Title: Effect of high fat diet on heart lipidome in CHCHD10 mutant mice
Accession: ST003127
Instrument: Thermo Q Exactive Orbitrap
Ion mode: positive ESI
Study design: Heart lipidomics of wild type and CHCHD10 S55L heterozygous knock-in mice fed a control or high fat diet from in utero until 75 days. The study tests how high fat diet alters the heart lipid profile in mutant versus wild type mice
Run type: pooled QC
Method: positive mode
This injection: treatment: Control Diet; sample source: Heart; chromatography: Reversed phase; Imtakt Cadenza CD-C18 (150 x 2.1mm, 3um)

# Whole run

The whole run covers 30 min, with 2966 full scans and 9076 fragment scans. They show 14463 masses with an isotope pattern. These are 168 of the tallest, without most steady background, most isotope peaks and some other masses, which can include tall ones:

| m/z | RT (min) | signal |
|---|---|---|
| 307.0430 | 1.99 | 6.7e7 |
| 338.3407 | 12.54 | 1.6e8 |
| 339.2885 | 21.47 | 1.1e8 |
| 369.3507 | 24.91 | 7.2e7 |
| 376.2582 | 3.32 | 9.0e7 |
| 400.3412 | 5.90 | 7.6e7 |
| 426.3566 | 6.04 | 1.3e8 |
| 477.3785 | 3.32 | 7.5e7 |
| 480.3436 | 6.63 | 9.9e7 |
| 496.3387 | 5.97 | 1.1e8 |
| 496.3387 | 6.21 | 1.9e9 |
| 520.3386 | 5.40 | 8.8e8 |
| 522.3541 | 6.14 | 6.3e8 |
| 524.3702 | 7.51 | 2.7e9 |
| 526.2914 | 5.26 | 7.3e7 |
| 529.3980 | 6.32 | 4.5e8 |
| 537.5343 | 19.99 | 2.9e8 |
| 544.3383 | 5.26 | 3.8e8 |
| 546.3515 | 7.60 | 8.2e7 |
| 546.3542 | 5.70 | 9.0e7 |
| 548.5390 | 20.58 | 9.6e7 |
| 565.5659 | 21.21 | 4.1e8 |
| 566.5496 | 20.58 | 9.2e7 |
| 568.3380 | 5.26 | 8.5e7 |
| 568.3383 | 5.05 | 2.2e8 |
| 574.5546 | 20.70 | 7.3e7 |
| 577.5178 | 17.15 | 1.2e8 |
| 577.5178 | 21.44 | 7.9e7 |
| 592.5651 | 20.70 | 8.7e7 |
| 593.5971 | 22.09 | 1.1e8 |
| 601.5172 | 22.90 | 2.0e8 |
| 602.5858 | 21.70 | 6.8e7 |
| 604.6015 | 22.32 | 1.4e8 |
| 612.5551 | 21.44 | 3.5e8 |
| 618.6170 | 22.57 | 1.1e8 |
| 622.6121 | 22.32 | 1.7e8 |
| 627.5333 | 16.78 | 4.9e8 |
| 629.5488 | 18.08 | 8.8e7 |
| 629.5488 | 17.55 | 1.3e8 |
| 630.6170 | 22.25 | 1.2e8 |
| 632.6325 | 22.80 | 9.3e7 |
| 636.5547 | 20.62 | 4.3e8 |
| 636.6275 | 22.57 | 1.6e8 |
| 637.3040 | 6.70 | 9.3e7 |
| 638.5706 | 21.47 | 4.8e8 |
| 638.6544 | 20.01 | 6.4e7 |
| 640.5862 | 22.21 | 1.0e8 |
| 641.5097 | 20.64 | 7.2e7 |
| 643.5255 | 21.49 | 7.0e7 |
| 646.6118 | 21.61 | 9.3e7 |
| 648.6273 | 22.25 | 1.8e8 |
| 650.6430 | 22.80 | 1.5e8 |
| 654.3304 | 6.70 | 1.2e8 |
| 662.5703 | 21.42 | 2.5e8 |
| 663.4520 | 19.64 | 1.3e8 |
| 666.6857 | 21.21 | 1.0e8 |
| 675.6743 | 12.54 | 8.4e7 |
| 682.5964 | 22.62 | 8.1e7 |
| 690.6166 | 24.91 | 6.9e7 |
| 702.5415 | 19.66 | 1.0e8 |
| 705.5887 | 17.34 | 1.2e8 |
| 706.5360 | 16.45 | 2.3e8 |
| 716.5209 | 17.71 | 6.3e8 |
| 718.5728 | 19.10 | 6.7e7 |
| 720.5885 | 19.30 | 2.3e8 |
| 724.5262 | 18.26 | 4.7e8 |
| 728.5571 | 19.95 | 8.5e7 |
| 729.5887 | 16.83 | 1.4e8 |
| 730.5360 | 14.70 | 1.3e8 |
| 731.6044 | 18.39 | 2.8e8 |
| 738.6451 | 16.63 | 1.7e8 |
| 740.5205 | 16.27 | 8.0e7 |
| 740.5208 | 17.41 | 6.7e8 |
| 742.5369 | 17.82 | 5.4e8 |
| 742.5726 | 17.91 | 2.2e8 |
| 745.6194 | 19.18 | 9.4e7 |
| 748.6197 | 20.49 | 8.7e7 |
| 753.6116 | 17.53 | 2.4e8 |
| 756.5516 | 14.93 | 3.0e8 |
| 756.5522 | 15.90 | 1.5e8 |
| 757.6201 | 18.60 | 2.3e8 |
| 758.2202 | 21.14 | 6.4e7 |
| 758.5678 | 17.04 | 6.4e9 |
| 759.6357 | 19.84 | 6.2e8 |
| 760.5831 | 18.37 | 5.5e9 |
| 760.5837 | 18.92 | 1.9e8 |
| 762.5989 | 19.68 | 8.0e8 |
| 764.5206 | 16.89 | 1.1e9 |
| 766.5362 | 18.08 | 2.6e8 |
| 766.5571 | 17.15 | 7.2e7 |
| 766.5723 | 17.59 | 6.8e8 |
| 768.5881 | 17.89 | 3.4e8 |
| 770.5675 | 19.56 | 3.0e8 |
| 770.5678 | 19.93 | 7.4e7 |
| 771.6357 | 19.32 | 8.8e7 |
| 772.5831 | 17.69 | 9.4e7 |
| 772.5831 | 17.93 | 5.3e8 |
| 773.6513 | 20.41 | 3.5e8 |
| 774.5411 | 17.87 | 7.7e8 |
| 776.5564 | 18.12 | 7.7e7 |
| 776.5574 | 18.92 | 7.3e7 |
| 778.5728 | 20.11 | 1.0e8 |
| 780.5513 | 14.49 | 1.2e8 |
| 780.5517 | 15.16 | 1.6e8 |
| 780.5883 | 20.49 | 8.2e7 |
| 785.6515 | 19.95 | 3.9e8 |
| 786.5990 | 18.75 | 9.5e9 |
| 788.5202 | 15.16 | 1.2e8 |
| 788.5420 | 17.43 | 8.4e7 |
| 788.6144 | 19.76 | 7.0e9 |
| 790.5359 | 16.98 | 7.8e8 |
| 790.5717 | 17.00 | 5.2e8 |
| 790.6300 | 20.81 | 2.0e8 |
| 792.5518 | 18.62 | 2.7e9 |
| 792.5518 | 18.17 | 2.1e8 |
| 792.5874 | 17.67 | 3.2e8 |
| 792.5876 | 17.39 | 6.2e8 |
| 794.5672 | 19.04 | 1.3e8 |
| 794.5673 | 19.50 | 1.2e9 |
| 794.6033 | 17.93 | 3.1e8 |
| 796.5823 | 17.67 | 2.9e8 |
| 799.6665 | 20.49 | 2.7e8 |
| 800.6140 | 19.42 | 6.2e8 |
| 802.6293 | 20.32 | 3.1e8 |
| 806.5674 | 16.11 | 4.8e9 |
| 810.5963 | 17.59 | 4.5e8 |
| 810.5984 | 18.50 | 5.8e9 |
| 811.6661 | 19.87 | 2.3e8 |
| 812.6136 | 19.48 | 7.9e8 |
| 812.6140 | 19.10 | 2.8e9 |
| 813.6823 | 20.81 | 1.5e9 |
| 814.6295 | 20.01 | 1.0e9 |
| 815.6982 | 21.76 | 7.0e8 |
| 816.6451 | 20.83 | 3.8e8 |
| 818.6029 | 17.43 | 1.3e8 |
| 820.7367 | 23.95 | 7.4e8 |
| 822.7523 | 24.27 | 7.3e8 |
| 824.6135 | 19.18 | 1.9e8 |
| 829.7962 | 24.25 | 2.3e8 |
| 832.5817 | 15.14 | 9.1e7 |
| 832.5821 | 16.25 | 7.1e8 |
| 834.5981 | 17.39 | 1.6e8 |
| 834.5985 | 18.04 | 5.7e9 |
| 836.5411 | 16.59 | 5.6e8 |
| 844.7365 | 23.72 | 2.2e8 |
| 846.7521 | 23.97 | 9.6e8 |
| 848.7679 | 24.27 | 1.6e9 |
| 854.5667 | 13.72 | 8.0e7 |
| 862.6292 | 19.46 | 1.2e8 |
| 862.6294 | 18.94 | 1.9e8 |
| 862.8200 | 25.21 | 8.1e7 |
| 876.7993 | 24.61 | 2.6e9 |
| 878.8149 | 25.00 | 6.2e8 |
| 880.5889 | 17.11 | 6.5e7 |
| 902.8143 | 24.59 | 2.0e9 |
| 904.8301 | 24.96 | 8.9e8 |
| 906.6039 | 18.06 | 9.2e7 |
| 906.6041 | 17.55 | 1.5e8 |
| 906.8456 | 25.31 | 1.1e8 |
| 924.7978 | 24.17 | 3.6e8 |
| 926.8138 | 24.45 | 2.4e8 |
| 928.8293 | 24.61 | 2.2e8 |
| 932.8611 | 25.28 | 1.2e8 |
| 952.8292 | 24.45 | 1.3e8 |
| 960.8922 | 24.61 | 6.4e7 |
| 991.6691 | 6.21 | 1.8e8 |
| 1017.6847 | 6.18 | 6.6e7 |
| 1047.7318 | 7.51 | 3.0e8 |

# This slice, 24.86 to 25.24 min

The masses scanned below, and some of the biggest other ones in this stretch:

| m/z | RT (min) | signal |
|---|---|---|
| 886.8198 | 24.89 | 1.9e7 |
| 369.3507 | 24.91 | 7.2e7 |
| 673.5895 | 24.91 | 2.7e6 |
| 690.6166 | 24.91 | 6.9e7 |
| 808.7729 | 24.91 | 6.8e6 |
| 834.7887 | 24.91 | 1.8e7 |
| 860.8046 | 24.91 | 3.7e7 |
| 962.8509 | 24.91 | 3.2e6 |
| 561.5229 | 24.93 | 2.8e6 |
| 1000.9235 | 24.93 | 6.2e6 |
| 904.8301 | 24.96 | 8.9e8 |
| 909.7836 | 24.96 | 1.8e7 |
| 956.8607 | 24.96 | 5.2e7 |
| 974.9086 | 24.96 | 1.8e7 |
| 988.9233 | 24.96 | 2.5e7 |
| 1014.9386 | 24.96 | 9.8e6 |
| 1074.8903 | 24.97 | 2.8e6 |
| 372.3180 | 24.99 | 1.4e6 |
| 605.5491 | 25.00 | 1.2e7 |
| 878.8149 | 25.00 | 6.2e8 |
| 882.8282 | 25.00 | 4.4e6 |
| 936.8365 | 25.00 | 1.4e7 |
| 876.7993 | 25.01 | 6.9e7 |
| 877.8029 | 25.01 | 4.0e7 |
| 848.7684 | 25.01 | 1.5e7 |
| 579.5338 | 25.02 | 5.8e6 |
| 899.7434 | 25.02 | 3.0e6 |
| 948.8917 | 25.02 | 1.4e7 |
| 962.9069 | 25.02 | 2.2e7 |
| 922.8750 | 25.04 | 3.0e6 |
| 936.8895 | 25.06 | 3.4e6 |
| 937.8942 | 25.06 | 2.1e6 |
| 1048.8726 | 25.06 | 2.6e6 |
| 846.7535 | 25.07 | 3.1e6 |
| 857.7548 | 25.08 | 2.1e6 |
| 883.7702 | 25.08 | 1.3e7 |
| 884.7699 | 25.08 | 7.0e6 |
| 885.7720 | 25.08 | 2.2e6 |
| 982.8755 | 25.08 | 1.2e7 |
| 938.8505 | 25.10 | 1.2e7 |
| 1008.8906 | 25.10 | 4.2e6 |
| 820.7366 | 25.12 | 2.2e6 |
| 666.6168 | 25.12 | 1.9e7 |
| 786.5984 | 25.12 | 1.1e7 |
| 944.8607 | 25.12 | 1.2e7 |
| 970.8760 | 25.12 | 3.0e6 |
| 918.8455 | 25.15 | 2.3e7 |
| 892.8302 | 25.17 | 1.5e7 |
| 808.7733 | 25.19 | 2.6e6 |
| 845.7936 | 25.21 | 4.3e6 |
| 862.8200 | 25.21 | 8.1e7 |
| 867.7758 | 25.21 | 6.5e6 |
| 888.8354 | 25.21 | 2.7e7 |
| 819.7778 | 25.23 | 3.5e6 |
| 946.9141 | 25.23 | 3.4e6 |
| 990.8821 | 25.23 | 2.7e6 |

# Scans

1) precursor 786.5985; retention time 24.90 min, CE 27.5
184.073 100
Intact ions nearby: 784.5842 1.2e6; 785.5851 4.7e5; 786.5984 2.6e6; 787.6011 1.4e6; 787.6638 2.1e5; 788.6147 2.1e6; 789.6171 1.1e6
Ion formula C44H85NO8P+; adduct and structure open. Likely class: Glycerophospholipids.

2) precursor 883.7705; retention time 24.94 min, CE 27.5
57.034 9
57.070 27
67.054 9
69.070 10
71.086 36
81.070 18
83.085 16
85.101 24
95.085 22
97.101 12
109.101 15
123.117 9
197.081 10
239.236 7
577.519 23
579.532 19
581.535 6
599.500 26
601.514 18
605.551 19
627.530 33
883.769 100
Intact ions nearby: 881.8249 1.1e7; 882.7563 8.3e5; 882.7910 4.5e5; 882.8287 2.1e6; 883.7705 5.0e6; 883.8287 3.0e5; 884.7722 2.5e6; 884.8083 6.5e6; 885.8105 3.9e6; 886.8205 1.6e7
Likely formula C55H104O6 ([M+Na]+, ion C55H104NaO6+). Likely class: Glycerolipids.
Peak assignments: 57.034 C3H5O+; 57.070 C4H9+; 67.054 C5H7+; 69.070 C5H9+; 71.086 C5H11+; 81.070 C6H9+; 83.085 C6H11+; 85.101 C6H13+; 95.085 C7H11+; 97.101 C7H13+; 109.101 C8H13+; 123.117 C9H15+; 197.081 C10H13O4+; 239.236 C16H31O+; 577.519 C37H69O4+; 599.500 C37H68NaO4+; 601.514 C37H70NaO4+; 605.551 C39H73O4+; 627.530 C39H72NaO4+; 883.769 precursor

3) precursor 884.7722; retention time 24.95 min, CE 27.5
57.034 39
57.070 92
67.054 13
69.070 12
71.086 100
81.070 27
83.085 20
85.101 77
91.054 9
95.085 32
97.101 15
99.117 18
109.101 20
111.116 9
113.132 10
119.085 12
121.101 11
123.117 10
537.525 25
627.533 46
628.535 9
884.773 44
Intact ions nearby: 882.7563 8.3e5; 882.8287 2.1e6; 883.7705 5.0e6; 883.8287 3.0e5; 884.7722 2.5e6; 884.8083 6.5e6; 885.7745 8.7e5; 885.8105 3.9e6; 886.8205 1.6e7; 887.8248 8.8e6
Best ion formula, uncertain: C55H104NaO6+. The spectrum may be mixed.

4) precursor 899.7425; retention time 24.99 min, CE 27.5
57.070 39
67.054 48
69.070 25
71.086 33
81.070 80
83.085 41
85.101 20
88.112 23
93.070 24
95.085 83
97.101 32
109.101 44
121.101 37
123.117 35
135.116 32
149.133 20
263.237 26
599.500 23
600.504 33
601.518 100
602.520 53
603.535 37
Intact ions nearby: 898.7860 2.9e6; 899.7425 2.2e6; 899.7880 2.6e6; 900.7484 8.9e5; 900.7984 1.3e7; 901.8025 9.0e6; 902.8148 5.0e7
Appears at about the same time as scan 2, and together they fit one molecule, C55H104O6, as [M+Na]+ there and [M+K]+ here. So this ion is probably C55H104KO6+.
Peak assignments: 57.070 C4H9+; 67.054 C5H7+; 69.070 C5H9+; 71.086 C5H11+; 81.070 C6H9+; 83.085 C6H11+; 85.101 C6H13+; 93.070 C7H9+; 95.085 C7H11+; 97.101 C7H13+; 109.101 C8H13+; 121.101 C9H13+; 123.117 C9H15+; 135.116 C10H15+; 149.133 C11H17+; 263.237 C18H31O+; 601.518 C39H69O4+; 603.535 C39H71O4+

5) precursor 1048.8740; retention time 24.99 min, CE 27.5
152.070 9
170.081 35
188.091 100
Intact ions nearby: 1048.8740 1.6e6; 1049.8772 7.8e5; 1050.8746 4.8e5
Fragments with one fitting formula: 170.081 C8H12NO3+, 152.070 C8H10NO2+. No formula scored well. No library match.

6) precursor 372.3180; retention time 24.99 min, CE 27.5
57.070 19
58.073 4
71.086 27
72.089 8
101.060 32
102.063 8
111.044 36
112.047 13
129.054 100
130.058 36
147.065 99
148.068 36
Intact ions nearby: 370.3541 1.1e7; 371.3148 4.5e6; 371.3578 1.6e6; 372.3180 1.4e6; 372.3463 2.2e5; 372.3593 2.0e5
[M+H]+ of C22H42O4, probably Di(2-ethylhexyl) adipate, CCCCC(CC)COC(=O)CCCCC(=O)OCC(CC)CCCC. Likely class: Fatty Acyls. What was isolated is the M+1 isotope of that ion.

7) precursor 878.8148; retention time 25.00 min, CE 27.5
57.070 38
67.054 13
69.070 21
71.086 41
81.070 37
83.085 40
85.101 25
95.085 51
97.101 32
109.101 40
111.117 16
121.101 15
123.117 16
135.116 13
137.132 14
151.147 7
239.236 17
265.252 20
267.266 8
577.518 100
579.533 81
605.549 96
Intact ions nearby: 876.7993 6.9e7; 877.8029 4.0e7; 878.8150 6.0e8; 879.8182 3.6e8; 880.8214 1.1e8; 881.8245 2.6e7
triacylglycerol; TG 52:1; C55H104O6; [M+NH4]+.
Peak assignments: 57.070 C4H9+; 67.054 C5H7+; 69.070 C5H9+; 71.086 C5H11+; 81.070 C6H9+; 83.085 C6H11+; 85.101 C6H13+; 95.085 C7H11+; 97.101 C7H13+; 109.101 C8H13+; 111.117 C8H15+; 121.101 C9H13+; 123.117 C9H15+; 135.116 C10H15+; 137.132 C10H17+; 151.147 C11H19+; 239.236 C16H31O+; 265.252 C18H33O+; 577.518 C37H69O4+; 579.533 C37H71O4+; 605.549 C39H73O4+

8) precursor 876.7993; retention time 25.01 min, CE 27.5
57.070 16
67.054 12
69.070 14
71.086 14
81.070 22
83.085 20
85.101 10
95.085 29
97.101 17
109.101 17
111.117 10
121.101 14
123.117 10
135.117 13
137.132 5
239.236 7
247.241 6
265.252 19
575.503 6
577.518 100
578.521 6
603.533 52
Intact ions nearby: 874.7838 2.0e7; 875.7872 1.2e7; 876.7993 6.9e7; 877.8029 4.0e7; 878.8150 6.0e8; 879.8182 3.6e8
[M+NH4]+ of TG 52:2, C55H102O6 (rule-based lipid annotation). Sum composition; the individual chains are not resolved.
Peak assignments: 57.070 C4H9+; 67.054 C5H7+; 69.070 C5H9+; 71.086 C5H11+; 81.070 C6H9+; 83.085 C6H11+; 85.101 C6H13+; 95.085 C7H11+; 97.101 C7H13+; 109.101 C8H13+; 111.117 C8H15+; 121.101 C9H13+; 123.117 C9H15+; 135.117 C10H15+; 137.132 C10H17+; 239.236 C16H31O+; 247.241 C18H31+; 265.252 C18H33O+; 575.503 C37H67O4+; 577.518 C37H69O4+; 603.533 C39H71O4+

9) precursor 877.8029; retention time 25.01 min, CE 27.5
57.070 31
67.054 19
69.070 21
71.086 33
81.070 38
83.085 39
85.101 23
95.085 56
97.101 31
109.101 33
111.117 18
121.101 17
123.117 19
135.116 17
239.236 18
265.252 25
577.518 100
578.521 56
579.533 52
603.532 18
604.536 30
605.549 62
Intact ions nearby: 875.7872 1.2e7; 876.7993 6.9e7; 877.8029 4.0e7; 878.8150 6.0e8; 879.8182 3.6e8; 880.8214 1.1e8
Best ion formula, uncertain: C55H106NO6+.

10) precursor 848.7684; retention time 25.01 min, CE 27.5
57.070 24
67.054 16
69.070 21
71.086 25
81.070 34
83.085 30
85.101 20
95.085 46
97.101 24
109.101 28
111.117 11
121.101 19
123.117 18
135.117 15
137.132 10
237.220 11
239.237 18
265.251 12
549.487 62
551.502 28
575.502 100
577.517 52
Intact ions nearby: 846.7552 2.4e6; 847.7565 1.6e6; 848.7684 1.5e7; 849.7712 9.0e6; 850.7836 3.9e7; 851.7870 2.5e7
[M+NH4]+ of TG 50:2, C53H98O6 (rule-based lipid annotation).
Peak assignments: 57.070 C4H9+; 67.054 C5H7+; 69.070 C5H9+; 71.086 C5H11+; 81.070 C6H9+; 83.085 C6H11+; 85.101 C6H13+; 95.085 C7H11+; 97.101 C7H13+; 109.101 C8H13+; 111.117 C8H15+; 121.101 C9H13+; 123.117 C9H15+; 135.117 C10H15+; 137.132 C10H17+; 237.220 C16H29O+; 239.237 C16H31O+; 265.251 C18H33O+; 549.487 C35H65O4+; 551.502 C35H67O4+; 575.502 C37H67O4+; 577.517 C37H69O4+

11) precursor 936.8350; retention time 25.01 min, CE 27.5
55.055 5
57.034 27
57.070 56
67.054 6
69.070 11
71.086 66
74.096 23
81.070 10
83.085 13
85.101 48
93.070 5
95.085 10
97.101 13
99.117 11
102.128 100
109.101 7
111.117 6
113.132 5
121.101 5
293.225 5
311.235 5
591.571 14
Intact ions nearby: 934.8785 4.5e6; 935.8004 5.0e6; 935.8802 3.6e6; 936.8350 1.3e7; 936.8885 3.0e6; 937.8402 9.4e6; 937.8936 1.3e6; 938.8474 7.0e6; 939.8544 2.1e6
Best ion formula, uncertain: C61H110NO5+.
Peak assignments: 55.055 C4H7+; 57.034 C3H5O+; 57.070 C4H9+; 67.054 C5H7+; 69.070 C5H9+; 71.086 C5H11+; 81.070 C6H9+; 83.085 C6H11+; 85.101 C6H13+; 93.070 C7H9+; 95.085 C7H11+; 97.101 C7H13+; 99.117 C7H15+; 109.101 C8H13+; 111.117 C8H15+; 113.132 C8H17+; 121.101 C9H13+; 591.571 C39H75O3+

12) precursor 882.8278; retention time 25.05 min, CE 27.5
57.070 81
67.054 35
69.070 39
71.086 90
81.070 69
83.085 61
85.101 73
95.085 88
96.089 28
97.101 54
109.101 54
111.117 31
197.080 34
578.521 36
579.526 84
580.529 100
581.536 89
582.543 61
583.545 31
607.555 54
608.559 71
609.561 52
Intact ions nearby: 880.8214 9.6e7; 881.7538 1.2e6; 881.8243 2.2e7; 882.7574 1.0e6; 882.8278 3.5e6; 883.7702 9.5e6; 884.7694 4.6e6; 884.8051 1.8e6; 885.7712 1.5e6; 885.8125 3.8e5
Fragments with one fitting formula: 111.117 C8H15+, 109.101 C8H13+, 97.101 C7H13+, 95.085 C7H11+, 85.101 C6H13+, 83.085 C6H11+, 81.070 C6H9+, 71.086 C5H11+, 69.070 C5H9+, 67.054 C5H7+, 57.070 C4H9+. No formula scored well. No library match.

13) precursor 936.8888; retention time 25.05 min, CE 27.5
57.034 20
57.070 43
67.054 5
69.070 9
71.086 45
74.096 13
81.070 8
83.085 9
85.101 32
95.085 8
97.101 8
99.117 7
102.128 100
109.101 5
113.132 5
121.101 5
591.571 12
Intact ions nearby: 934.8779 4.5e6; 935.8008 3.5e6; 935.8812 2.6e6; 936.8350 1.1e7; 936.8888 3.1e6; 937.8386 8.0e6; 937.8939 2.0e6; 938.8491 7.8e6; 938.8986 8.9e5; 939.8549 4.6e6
Fragments with one fitting formula: 109.101 C8H13+, 102.128 C6H16N+, 99.117 C7H15+, 97.101 C7H13+, 95.085 C7H11+, 85.101 C6H13+, 83.085 C6H11+, 81.070 C6H9+, 74.096 C4H12N+, 71.086 C5H11+, 69.070 C5H9+, 57.070 C4H9+, 57.034 C3H5O+. No formula scored well. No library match. The spectrum may be mixed.

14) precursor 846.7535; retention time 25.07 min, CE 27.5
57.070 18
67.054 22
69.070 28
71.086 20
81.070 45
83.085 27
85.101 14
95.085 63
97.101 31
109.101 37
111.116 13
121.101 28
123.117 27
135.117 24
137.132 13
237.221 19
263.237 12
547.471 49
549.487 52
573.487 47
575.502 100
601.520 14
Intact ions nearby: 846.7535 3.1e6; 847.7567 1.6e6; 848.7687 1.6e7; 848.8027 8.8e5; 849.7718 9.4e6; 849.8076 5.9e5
Likely formula C53H96O6 ([M+NH4]+, ion C53H100NO6+). Likely class: Glycerolipids.
Peak assignments: 57.070 C4H9+; 67.054 C5H7+; 69.070 C5H9+; 71.086 C5H11+; 81.070 C6H9+; 83.085 C6H11+; 85.101 C6H13+; 95.085 C7H11+; 97.101 C7H13+; 109.101 C8H13+; 111.116 C8H15+; 121.101 C9H13+; 123.117 C9H15+; 135.117 C10H15+; 137.132 C10H17+; 237.221 C16H29O+; 263.237 C18H31O+; 547.471 C35H63O4+; 549.487 C35H65O4+; 573.487 C37H65O4+; 575.502 C37H67O4+; 601.520 C39H69O4+

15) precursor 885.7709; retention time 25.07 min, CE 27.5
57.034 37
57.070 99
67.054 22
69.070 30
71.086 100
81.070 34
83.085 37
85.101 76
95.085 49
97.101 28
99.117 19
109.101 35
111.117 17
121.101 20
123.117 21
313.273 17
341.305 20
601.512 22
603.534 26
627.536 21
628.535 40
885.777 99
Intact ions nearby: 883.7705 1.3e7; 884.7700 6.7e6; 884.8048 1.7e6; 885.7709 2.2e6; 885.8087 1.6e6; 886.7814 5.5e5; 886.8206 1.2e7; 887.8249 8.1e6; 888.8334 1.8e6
Fragments with one fitting formula: 123.117 C9H15+, 121.101 C9H13+, 111.117 C8H15+, 109.101 C8H13+, 99.117 C7H15+, 97.101 C7H13+, 95.085 C7H11+, 85.101 C6H13+, 83.085 C6H11+, 81.070 C6H9+, 71.086 C5H11+, 69.070 C5H9+, 67.054 C5H7+, 57.070 C4H9+, 57.034 C3H5O+. No formula scored well. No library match.

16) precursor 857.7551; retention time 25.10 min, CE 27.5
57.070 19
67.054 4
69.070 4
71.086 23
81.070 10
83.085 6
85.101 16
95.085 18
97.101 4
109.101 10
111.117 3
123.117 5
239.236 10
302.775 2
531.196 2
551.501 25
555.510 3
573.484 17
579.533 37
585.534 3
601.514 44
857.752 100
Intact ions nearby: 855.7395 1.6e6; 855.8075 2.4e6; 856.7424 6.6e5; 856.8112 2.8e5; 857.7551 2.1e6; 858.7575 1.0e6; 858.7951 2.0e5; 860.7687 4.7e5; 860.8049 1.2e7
Best ion formula, uncertain: C53H102NaO6+.
Peak assignments: 57.070 C4H9+; 67.054 C5H7+; 69.070 C5H9+; 71.086 C5H11+; 81.070 C6H9+; 83.085 C6H11+; 85.101 C6H13+; 95.085 C7H11+; 97.101 C7H13+; 109.101 C8H13+; 111.117 C8H15+; 123.117 C9H15+; 239.236 C16H31O+; 555.510 C36H68NaO2+; 573.484 C35H66NaO4+; 601.514 C37H70NaO4+; 857.752 precursor

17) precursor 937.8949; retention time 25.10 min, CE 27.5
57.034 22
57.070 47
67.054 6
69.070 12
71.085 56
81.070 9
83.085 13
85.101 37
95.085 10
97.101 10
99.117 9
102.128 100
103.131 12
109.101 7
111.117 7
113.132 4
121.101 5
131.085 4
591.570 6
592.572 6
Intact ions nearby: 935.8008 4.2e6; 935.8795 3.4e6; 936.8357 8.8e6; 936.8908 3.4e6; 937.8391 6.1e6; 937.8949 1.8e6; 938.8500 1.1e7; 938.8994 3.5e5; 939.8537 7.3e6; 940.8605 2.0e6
Fragments with one fitting formula: 121.101 C9H13+, 111.117 C8H15+, 109.101 C8H13+, 102.128 C6H16N+, 99.117 C7H15+, 97.101 C7H13+, 95.085 C7H11+, 85.101 C6H13+, 83.085 C6H11+, 81.070 C6H9+, 71.085 C5H11+, 69.070 C5H9+, 67.054 C5H7+, 57.070 C4H9+, 57.034 C3H5O+. No formula scored well. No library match. The spectrum may be mixed.

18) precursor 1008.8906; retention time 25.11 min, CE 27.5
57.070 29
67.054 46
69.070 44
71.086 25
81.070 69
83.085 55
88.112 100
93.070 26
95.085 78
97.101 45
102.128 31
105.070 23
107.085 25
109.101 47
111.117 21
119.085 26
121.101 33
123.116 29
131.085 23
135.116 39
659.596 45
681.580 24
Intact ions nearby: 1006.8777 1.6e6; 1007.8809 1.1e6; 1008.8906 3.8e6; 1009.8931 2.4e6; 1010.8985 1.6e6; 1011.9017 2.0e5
Best ion formula, uncertain: C63H119NNaO6+. This ion alone may not settle the call.
Peak assignments: 57.070 C4H9+; 67.054 C5H7+; 69.070 C5H9+; 71.086 C5H11+; 81.070 C6H9+; 83.085 C6H11+; 88.112 C5H14N+; 93.070 C7H9+; 95.085 C7H11+; 97.101 C7H13+; 102.128 C6H16N+; 105.070 C8H9+; 107.085 C8H11+; 109.101 C8H13+; 111.117 C8H15+; 119.085 C9H11+; 121.101 C9H13+; 123.116 C9H15+; 131.085 C10H11+; 135.116 C10H15+; 681.580 C43H78NaO4+

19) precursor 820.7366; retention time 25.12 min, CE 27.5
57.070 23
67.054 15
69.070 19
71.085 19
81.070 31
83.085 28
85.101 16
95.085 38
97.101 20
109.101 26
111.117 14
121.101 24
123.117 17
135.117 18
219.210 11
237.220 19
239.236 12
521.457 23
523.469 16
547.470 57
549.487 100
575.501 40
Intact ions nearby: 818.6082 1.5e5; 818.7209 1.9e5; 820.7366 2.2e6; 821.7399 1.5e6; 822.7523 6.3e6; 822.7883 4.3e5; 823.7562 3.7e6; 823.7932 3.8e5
triacylglycerol; TG 48:2; C51H94O6; [M+NH4]+.
Peak assignments: 57.070 C4H9+; 67.054 C5H7+; 69.070 C5H9+; 71.085 C5H11+; 81.070 C6H9+; 83.085 C6H11+; 85.101 C6H13+; 95.085 C7H11+; 97.101 C7H13+; 109.101 C8H13+; 111.117 C8H15+; 121.101 C9H13+; 123.117 C9H15+; 135.117 C10H15+; 219.210 C16H27+; 237.220 C16H29O+; 239.236 C16H31O+; 521.457 C33H61O4+; 523.469 C33H63O4+; 547.470 C35H63O4+; 549.487 C35H65O4+; 575.501 C37H67O4+

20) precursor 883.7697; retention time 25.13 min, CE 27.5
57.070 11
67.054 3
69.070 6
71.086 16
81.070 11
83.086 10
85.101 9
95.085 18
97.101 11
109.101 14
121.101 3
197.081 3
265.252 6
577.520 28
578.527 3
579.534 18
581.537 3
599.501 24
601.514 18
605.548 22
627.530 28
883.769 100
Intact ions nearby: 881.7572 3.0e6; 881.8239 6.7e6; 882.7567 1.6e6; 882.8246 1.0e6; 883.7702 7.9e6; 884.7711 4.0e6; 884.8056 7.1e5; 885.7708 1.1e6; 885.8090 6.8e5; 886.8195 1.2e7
Likely formula C55H104O6 ([M+Na]+, ion C55H104NaO6+).
Peak assignments: 57.070 C4H9+; 67.054 C5H7+; 69.070 C5H9+; 71.086 C5H11+; 81.070 C6H9+; 83.086 C6H11+; 85.101 C6H13+; 95.085 C7H11+; 97.101 C7H13+; 109.101 C8H13+; 121.101 C9H13+; 197.081 C10H13O4+; 265.252 C18H33O+; 577.520 C37H69O4+; 579.534 C37H71O4+; 599.501 C37H68NaO4+; 601.514 C37H70NaO4+; 627.530 C39H72NaO4+; 883.769 precursor

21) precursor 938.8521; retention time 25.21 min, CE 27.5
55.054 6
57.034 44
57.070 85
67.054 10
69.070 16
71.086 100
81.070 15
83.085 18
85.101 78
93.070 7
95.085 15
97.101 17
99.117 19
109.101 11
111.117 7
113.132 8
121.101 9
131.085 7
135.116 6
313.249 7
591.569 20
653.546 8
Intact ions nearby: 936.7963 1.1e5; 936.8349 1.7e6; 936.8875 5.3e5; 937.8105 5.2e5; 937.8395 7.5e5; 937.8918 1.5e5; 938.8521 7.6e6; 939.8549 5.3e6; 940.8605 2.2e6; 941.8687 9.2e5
Ion formula C61H112NO5+; adduct and structure open. This ion alone may not settle the call.
Peak assignments: 55.054 C4H7+; 57.034 C3H5O+; 57.070 C4H9+; 67.054 C5H7+; 69.070 C5H9+; 71.086 C5H11+; 81.070 C6H9+; 83.085 C6H11+; 85.101 C6H13+; 93.070 C7H9+; 95.085 C7H11+; 97.101 C7H13+; 99.117 C7H15+; 109.101 C8H13+; 111.117 C8H15+; 113.132 C8H17+; 121.101 C9H13+; 131.085 C10H11+; 135.116 C10H15+; 591.569 C39H75O3+

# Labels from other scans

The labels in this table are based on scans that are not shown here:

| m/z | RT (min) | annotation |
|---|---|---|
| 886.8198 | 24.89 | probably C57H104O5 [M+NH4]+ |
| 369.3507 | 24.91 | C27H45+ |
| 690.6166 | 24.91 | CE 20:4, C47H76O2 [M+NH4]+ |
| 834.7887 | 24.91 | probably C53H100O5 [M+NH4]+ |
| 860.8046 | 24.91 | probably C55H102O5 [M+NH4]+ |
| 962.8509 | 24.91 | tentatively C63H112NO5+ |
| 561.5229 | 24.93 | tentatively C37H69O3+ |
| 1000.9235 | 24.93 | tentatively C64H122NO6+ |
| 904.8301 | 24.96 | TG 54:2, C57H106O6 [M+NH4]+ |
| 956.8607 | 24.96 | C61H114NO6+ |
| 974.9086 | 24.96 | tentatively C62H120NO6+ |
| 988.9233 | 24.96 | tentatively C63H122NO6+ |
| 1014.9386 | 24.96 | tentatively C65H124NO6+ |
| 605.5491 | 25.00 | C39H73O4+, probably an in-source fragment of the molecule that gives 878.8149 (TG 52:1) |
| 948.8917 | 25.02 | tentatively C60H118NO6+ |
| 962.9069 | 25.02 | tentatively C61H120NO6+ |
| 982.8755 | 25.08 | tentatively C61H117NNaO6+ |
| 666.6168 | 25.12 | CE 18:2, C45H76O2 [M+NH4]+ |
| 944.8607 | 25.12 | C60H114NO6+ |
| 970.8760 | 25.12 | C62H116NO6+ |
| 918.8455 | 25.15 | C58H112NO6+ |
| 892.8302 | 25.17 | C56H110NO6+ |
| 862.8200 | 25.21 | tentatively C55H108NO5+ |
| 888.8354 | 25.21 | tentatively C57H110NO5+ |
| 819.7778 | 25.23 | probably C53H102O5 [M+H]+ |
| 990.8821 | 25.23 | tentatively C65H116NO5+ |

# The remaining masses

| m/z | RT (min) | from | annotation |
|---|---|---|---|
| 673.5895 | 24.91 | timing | probably [M+H]+ of the molecule that gives 690.6166 (CE 20:4) |
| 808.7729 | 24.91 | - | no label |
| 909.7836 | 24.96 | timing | probably [M+Na]+ of the molecule that gives 904.8301 (TG 54:2) |
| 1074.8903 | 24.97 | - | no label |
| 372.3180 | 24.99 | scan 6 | perhaps an isotope peak of C22H43O4+ |
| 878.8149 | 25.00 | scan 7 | TG 52:1, C55H104O6 [M+NH4]+ |
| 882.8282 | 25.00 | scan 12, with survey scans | probably an isotope peak of 878.8149 |
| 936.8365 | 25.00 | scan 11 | tentatively C61H110NO5+ |
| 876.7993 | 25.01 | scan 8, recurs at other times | TG 52:2, C55H102O6 [M+NH4]+ (perhaps background, or a peak's tail) |
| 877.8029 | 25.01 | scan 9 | perhaps an isotope peak of C55H106NO6+ |
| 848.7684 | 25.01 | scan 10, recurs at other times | TG 50:2, C53H98O6 [M+NH4]+ (perhaps background, or a peak's tail) |
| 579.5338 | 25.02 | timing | probably an in-source fragment of the molecule that gives 878.8149 (TG 52:1) |
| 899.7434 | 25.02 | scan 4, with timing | probably [M+K]+ of the molecule that gives 878.8149 (TG 52:1) |
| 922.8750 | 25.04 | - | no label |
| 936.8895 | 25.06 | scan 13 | no label |
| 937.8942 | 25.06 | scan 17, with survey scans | probably an isotope peak of 936.8895 |
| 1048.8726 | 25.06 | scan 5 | no label |
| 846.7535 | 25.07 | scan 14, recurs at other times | probably C53H96O6 [M+NH4]+ (perhaps background, or a peak's tail) |
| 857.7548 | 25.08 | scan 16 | tentatively C53H102NaO6+ |
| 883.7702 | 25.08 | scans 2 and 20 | probably C55H104O6 [M+Na]+ |
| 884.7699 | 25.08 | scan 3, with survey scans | probably an isotope peak of 883.7702 |
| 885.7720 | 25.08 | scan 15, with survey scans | probably an isotope peak of 883.7702 |
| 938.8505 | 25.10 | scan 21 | probably C61H112NO5+ |
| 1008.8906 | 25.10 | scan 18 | tentatively C63H119NNaO6+ |
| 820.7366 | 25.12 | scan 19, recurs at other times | TG 48:2, C51H94O6 [M+NH4]+ (perhaps background, or a peak's tail) |
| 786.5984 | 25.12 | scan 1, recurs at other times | C44H85NO8P+ (perhaps background, or a peak's tail) |
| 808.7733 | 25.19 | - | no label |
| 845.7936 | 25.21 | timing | probably [M+H]+ of the molecule that gives 862.8200 (tentatively C55H104O5) |
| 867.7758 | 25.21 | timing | probably [M+Na]+ of the molecule that gives 862.8200 (tentatively C55H104O5) |
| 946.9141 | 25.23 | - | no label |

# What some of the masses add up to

- At 24.91 min, 2 masses probably come from one molecule, CE 20:4 (C47H76O2): 690.6166 [M+NH4]+ and 673.5895 [M+H]+.
- At 24.96 min, 2 masses probably come from one molecule, TG 54:2 (C57H106O6): 904.8301 [M+NH4]+ and 909.7836 [M+Na]+.
- At 25.00 min, 4 masses probably come from one molecule, TG 52:1 (C55H104O6): 878.8149 [M+NH4]+, 899.7434 [M+K]+, 579.5338 fragment and 605.5491 fragment.
- At 25.21 min, 3 masses probably come from one molecule, C55H104O5: 862.8200 [M+NH4]+, 845.7936 [M+H]+ and 867.7758 [M+Na]+.